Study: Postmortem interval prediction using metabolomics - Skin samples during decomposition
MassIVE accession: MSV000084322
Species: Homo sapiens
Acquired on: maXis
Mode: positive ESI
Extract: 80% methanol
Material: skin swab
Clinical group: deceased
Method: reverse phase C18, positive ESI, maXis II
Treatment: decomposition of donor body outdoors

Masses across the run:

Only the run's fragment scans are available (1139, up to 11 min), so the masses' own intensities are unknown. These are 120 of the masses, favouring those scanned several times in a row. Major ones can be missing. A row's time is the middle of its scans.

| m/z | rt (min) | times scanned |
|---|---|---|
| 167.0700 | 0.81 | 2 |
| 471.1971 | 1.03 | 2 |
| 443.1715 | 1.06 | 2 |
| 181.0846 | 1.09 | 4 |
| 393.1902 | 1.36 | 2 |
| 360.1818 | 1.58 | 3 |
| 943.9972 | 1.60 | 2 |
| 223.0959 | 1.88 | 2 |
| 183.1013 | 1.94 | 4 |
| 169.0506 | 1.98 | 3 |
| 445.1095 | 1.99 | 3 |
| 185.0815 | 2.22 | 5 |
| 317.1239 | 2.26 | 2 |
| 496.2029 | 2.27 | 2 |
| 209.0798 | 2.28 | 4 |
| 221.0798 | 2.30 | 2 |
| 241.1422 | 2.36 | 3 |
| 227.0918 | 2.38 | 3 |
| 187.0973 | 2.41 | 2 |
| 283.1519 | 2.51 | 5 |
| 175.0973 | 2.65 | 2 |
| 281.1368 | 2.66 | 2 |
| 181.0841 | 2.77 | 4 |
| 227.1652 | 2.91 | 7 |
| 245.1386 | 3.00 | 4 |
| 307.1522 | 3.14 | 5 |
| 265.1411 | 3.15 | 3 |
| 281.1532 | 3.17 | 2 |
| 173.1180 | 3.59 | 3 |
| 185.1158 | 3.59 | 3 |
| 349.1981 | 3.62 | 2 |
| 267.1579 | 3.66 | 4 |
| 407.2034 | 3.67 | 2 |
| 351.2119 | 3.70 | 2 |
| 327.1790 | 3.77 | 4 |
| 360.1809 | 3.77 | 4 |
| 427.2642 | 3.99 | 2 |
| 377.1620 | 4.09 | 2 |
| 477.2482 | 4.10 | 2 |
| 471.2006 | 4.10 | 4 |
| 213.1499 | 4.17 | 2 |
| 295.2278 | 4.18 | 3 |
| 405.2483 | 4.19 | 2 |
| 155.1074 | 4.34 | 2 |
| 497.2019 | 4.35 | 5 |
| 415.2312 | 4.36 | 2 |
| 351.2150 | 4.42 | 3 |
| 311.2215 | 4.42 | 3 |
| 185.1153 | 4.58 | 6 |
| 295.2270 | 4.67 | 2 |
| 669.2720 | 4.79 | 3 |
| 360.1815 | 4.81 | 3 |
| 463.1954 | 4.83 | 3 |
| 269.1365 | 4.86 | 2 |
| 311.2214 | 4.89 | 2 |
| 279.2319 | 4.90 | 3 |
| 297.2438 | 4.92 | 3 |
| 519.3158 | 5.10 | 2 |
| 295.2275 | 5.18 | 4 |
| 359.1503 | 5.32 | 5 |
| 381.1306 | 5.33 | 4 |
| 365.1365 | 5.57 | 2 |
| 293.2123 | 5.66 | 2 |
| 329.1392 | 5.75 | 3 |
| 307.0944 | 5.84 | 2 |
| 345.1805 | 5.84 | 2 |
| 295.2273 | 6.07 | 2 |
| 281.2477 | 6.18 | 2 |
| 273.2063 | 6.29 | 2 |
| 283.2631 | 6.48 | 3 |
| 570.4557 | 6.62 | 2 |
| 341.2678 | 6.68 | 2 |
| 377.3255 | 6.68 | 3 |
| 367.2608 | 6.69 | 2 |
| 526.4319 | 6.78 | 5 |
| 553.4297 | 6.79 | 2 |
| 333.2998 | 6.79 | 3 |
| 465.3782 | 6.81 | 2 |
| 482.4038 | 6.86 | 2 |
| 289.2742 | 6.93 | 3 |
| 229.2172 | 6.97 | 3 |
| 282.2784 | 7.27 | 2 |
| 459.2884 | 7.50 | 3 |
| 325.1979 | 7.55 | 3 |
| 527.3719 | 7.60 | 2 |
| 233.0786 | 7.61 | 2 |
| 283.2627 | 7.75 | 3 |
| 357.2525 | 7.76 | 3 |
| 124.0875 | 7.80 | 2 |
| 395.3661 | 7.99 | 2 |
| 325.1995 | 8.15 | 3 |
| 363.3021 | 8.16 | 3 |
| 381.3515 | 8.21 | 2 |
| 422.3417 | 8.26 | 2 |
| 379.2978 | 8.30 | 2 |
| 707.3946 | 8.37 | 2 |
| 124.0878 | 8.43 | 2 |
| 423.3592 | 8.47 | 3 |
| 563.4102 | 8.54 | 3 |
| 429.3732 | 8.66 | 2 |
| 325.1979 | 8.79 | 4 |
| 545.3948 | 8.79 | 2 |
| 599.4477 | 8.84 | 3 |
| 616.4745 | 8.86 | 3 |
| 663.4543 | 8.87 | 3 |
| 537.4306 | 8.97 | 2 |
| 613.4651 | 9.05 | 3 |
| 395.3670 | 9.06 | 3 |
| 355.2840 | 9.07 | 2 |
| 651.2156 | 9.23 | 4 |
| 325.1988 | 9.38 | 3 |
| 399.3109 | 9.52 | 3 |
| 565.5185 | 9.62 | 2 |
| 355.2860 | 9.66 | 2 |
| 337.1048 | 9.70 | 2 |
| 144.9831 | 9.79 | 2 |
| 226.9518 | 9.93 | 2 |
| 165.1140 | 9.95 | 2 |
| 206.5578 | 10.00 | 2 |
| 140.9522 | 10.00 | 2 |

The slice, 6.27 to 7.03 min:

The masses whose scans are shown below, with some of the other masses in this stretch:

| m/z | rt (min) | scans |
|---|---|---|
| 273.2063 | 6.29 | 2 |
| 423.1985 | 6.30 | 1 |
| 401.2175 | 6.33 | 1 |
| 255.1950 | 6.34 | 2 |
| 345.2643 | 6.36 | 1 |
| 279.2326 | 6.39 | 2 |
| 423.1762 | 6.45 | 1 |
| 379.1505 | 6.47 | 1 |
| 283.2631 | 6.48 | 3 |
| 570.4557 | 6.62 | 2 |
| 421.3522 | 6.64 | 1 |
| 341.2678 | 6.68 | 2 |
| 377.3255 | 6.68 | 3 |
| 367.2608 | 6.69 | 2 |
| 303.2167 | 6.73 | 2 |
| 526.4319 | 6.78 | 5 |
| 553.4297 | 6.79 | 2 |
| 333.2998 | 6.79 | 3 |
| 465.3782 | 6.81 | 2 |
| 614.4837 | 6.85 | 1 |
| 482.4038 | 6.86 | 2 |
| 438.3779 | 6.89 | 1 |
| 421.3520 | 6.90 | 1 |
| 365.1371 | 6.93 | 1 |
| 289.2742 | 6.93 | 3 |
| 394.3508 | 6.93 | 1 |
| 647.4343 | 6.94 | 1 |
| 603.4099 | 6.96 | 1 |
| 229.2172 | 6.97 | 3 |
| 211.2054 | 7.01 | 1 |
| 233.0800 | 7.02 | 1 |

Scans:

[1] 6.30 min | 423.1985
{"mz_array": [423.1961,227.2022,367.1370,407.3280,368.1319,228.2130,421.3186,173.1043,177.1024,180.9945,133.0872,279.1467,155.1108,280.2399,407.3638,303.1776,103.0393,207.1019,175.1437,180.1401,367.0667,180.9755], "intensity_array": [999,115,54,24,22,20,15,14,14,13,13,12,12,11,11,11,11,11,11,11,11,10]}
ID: C20H32NaO8+; most likely C20H32O8 as [M+Na]+. No structure assigned. Class: Carboxylic acids and derivatives. This ion alone may not settle the call.

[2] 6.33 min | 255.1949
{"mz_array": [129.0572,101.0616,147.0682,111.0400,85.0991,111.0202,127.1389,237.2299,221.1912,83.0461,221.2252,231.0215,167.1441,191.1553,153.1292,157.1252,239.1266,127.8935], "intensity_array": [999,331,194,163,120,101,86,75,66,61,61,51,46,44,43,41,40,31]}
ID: Tentative composition C15H27O3+. May be an in-source fragment. Much of the strong signal is not assigned to this ion.

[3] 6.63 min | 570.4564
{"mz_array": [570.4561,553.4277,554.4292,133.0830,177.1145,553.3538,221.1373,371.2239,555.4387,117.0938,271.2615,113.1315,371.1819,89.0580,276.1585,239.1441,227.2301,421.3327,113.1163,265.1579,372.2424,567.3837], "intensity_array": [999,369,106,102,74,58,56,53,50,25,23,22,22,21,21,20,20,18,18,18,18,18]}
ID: Tentative composition C29H64NO9+. This ion alone may not settle the call.

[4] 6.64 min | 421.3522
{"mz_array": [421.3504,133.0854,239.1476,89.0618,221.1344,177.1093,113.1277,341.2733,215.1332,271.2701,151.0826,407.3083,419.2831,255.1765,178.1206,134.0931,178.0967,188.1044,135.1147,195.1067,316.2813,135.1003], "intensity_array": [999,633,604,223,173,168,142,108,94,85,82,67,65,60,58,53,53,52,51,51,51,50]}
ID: Tentative composition C23H49O6+.

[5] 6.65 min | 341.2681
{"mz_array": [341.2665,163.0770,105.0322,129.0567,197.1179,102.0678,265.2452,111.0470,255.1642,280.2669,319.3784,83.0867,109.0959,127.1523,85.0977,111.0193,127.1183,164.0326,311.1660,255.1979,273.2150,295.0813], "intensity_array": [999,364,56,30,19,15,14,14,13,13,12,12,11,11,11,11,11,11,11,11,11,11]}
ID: Tentative composition C20H37O4+. This ion alone may not settle the call.

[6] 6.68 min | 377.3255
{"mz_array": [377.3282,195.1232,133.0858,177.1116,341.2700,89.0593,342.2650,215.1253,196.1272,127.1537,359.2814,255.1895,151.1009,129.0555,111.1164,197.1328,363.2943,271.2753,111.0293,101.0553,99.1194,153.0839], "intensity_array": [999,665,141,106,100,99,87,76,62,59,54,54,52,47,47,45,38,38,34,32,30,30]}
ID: C21H45O5+; most likely C21H44O5 as [M+H]+. No structure assigned. Class: Organooxygen compounds.
Ranked candidates for C21H44O5 [M+H]+: 2-[2-[2-(2-tridecoxyethoxy)ethoxy]ethoxy]ethanol, CCCCCCCCCCCCCOCCOCCOCCOCCO (37%) | 2-[2-[2-(2-tridecan-6-yloxyethoxy)ethoxy]ethoxy]ethanol, CCCCCCCC(CCCCC)OCCOCCOCCOCCO (7%) | 1-[2-[2-[2-(2-hexoxyethoxy)ethoxy]ethoxy]ethoxy]heptane, CCCCCCCOCCOCCOCCOCCOCCCCCC (6%) | 2-[2-[2-(2-tridecan-5-yloxyethoxy)ethoxy]ethoxy]ethanol, CCCCCCCCC(CCCC)OCCOCCOCCOCCO (6%) | 1-[2-[2-[2-(2-pentoxyethoxy)ethoxy]ethoxy]ethoxy]octane, CCCCCCCCOCCOCCOCCOCCOCCCCC (6%) | other (38%)

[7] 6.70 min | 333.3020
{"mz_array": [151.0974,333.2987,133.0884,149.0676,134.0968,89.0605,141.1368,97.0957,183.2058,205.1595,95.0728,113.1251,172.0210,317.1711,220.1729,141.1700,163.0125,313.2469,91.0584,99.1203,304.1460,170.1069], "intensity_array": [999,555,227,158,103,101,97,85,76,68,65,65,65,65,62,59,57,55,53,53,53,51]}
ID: C19H41O4+; most likely C19H40O4 as [M+H]+. No structure assigned. A better scan would help confirm this.
Ranked candidates for C19H40O4 [M+H]+: 2-[2-(2-tridecoxyethoxy)ethoxy]ethanol, CCCCCCCCCCCCCOCCOCCOCCO (35%) | 2-[2-[2-(2-pentyloctoxy)ethoxy]ethoxy]ethanol, CCCCCCC(CCCCC)COCCOCCOCCO (3%) | 2-[2-(2-tridecan-5-yloxyethoxy)ethoxy]ethanol, CCCCCCCCC(CCCC)OCCOCCOCCO (3%) | other (59%)

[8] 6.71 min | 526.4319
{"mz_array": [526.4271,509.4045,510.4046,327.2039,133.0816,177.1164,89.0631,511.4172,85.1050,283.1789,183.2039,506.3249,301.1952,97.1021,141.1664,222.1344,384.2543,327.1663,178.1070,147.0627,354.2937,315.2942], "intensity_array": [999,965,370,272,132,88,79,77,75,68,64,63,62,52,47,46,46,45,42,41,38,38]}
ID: Tentative composition C27H60NO8+. This ion alone may not settle the call.

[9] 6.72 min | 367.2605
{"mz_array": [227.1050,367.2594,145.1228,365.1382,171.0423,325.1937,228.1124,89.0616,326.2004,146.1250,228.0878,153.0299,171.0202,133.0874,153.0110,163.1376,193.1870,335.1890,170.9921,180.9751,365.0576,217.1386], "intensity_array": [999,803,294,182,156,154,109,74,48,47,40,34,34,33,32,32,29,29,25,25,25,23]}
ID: Formula candidates: C20H35N2O4+ 0.28; C18H40O5P+ 0.15.

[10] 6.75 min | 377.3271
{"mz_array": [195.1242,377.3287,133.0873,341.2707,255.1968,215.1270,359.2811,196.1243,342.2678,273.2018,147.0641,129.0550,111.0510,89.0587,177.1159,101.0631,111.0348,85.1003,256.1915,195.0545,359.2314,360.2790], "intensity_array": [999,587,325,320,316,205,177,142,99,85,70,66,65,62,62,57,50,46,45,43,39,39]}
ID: Tentative composition C21H45O5+.

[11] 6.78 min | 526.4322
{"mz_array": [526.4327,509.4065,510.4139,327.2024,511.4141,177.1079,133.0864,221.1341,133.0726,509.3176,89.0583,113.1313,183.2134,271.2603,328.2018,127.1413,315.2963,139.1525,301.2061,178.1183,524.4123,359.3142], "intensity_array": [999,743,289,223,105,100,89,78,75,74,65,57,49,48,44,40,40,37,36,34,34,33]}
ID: C27H60NO8+; most likely C27H56O8 as [M+NH4]+. No structure assigned. Class: Organooxygen compounds.
Ranked candidates for C27H56O8 [M+NH4]+: CCCCCCCCCCCCCOCCOCCOCCOCCOCCOCCOCCO (22%) | CC(C)CCCCCCCCCCOCCOCCOCCOCCOCCOCCOCCO (16%) | other (62%)

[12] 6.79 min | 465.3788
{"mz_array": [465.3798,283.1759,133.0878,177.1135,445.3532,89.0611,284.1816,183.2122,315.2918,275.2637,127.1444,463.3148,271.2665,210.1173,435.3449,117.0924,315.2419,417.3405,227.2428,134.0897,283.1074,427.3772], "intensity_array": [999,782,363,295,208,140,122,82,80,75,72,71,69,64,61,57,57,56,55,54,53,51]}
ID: Tentative composition C25H53O7+. A better scan would help confirm this.
Ranked candidates for C25H52O7 [M+H]+: CCCCCCCCCCCCCOCCOCCOCCOCCOCCOCCO (21%) | CCCCCCCCC(CCCC)OCCOCCOCCOCCOCCOCCO (5%) | CC(C)CCCCCCCCCCOCCOCCOCCOCCOCCOCCO (4%) | CCCCCCCC(CCCCC)OCCOCCOCCOCCOCCOCCO (4%) | CCCCCCC(CCCCC)COCCOCCOCCOCCOCCOCCO (4%) | other (62%)

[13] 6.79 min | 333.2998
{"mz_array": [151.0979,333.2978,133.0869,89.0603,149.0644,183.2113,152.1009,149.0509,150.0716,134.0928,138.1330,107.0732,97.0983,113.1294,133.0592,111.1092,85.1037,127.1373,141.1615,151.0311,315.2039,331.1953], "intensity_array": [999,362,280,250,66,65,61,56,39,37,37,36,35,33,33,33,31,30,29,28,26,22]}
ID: C19H41O4+; most likely C19H40O4 as [M+H]+. No structure assigned. A better scan would help confirm this.
Ranked candidates for C19H40O4 [M+H]+: 2-[2-(2-tridecoxyethoxy)ethoxy]ethanol, CCCCCCCCCCCCCOCCOCCOCCO (39%) | 2-[2-[2-(2-pentyloctoxy)ethoxy]ethoxy]ethanol, CCCCCCC(CCCCC)COCCOCCOCCO (3%) | 2-[2-(2-tridecan-5-yloxyethoxy)ethoxy]ethanol, CCCCCCCCC(CCCC)OCCOCCOCCO (3%) | 2-[2-(2-tridecan-6-yloxyethoxy)ethoxy]ethanol, CCCCCCCC(CCCCC)OCCOCCOCCO (3%) | other (52%)

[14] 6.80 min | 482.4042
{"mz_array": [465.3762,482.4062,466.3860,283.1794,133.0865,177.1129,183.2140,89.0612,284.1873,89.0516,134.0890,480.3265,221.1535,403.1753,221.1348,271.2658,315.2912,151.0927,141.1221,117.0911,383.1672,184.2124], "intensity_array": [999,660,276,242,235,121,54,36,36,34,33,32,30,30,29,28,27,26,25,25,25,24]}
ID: Tentative composition C25H56NO7+. This ion alone may not settle the call.

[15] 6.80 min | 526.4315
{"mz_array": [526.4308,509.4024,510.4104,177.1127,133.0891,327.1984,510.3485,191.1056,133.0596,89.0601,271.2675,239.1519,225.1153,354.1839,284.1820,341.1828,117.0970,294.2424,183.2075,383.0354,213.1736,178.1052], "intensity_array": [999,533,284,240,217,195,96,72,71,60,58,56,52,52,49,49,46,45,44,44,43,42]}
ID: Tentative composition C27H60NO8+. Class: Organooxygen compounds. A better scan would help confirm this.

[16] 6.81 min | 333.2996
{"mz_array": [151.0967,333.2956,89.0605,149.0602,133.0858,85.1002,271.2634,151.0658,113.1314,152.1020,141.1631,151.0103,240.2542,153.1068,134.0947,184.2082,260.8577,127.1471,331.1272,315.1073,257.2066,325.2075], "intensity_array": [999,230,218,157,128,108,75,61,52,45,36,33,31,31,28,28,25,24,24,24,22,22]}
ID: Tentatively 2-[2-(2-tridecoxyethoxy)ethoxy]ethanol, CCCCCCCCCCCCCOCCOCCOCCO or a related isomer (C19H40O4, [M+H]+). Class: Organooxygen compounds.
Ranked candidates for C19H40O4 [M+H]+: 2-[2-(2-tridecoxyethoxy)ethoxy]ethanol, CCCCCCCCCCCCCOCCOCCOCCO (41%) | other (59%)

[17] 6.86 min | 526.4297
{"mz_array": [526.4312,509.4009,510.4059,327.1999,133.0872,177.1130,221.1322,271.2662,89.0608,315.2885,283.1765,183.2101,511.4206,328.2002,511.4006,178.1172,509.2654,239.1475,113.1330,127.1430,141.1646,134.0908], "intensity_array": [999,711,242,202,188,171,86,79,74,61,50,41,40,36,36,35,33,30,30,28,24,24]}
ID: Ion formula C27H60NO8+; adduct and structure open. Class: Organooxygen compounds.

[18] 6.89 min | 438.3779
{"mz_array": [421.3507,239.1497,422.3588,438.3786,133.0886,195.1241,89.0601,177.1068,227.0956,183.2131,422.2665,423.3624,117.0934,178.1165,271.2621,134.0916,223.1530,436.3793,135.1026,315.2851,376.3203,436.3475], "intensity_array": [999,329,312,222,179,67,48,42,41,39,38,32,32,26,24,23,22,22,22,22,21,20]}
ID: C23H52NO6+; most likely C23H48O6 as [M+NH4]+. No structure assigned. Class: Organooxygen compounds.
Ranked candidates for C23H48O6 [M+NH4]+: 2-[2-[2-[2-(2-tridecoxyethoxy)ethoxy]ethoxy]ethoxy]ethanol, CCCCCCCCCCCCCOCCOCCOCCOCCOCCO (37%) | CCCCCCCCCCC(C)COCCOCCOCCOCCOCCO (in silico) (3%) | other (60%)

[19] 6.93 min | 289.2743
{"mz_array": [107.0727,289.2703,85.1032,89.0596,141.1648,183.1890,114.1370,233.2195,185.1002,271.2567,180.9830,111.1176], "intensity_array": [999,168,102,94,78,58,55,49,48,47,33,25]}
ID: Ion formula C17H37O3+; adduct and structure open. A better scan would help confirm this. Much of the strong signal is not assigned to this ion.

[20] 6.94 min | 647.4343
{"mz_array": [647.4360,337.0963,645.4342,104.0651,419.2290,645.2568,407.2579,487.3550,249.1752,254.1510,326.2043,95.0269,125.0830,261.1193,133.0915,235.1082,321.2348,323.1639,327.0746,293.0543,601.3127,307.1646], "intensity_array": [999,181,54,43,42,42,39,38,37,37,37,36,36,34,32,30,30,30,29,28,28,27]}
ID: Ion formula C32H64NaO11+; adduct and structure open. This ion alone may not settle the call.

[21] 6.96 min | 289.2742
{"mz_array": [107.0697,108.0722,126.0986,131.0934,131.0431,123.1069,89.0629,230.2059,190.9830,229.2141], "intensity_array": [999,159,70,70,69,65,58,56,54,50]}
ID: C17H37O3+; most likely C17H36O3 as [M+H]+. No structure assigned. A better scan would help confirm this.
Ranked candidates for C17H36O3 [M+H]+: 2-(2-tridecoxyethoxy)ethanol, CCCCCCCCCCCCCOCCOCCO (10%) | other (90%)

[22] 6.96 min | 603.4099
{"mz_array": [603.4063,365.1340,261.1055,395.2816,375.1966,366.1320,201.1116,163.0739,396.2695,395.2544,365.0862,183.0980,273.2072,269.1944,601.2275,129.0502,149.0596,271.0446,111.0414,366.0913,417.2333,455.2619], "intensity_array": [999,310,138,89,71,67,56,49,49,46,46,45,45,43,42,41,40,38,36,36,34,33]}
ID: Ion formula C30H60NaO10+; adduct and structure open. This ion alone may not settle the call.

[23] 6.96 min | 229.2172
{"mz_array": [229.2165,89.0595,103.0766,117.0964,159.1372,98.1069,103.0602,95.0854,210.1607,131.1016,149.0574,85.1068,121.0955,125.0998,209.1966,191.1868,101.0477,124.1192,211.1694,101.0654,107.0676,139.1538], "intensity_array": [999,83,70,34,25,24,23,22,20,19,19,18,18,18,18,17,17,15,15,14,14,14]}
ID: Tentative composition C14H29O2+.

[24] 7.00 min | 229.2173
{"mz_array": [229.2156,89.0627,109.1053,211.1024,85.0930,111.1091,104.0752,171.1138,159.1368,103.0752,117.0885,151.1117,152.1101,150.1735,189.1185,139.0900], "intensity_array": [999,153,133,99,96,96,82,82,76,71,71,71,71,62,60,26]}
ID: Ion formula C14H29O2+; adduct and structure open. A better scan would help confirm this.

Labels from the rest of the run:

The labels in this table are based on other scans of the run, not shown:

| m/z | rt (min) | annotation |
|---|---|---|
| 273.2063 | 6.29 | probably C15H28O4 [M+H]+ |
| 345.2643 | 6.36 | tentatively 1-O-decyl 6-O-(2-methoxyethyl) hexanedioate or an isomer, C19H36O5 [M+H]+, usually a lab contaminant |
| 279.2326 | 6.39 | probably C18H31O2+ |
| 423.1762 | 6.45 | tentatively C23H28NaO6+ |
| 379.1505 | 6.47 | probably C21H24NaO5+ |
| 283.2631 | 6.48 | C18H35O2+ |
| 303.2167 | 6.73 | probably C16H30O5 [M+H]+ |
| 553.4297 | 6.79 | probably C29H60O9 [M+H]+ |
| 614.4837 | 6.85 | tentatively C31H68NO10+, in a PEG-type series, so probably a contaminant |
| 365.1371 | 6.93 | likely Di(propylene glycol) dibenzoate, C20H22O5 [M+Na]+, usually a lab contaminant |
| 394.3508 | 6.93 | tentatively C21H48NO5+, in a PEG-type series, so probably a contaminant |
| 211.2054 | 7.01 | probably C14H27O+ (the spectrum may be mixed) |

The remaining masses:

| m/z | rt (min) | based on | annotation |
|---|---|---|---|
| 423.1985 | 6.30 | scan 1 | probably C20H32O8 [M+Na]+ |
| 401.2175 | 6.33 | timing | probably [M+H]+ of the molecule that gives 423.1985 (C20H32O8) |
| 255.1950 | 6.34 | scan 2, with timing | probably [M+H-H2O]+ of the molecule that gives 273.2063 (C15H28O4) |
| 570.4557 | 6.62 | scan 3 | tentatively C29H64NO9+, in a PEG-type series, so probably a contaminant |
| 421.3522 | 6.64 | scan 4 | tentatively C23H49O6+, in a PEG-type series, so probably a contaminant |
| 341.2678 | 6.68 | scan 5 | tentatively C20H37O4+ |
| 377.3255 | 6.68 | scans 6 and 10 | probably C21H44O5 [M+H]+, in a PEG-type series, so probably a contaminant |
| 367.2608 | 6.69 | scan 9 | no label |
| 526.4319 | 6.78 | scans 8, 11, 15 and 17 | probably C27H56O8 [M+NH4]+, in a PEG-type series, so probably a contaminant |
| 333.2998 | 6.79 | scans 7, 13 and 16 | tentatively 2-[2-(2-tridecoxyethoxy)ethoxy]ethanol or an isomer, C19H40O4 [M+H]+, usually a lab contaminant |
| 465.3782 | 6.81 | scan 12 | tentatively C25H53O7+, in a PEG-type series, so probably a contaminant |
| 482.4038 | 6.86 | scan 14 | tentatively C25H56NO7+, in a PEG-type series, so probably a contaminant |
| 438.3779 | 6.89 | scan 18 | probably C23H48O6 [M+NH4]+, in a PEG-type series, so probably a contaminant |
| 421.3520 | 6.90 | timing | probably [M+H]+ of the molecule that gives 438.3779 (C23H48O6), in a PEG-type series, so probably a contaminant |
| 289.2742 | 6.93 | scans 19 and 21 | probably C17H36O3 [M+H]+, in a PEG-type series, so probably a contaminant |
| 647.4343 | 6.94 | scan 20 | probably C32H64NaO11+ |
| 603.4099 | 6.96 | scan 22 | probably C30H60NaO10+ |
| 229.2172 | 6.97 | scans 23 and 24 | tentatively C14H29O2+ |
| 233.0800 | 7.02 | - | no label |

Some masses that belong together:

- At 6.29 min, 2 masses probably come from one molecule, C15H28O4: 273.2063 [M+H]+ and 255.1950 [M+H-H2O]+.
- At 6.30 min, 2 masses probably come from one molecule, C20H32O8: 423.1985 [M+Na]+ and 401.2175 [M+H]+.
- At 6.89 min, 2 masses probably come from one molecule, C23H48O6, in a PEG-type series, so probably a contaminant: 438.3779 [M+NH4]+ and 421.3520 [M+H]+.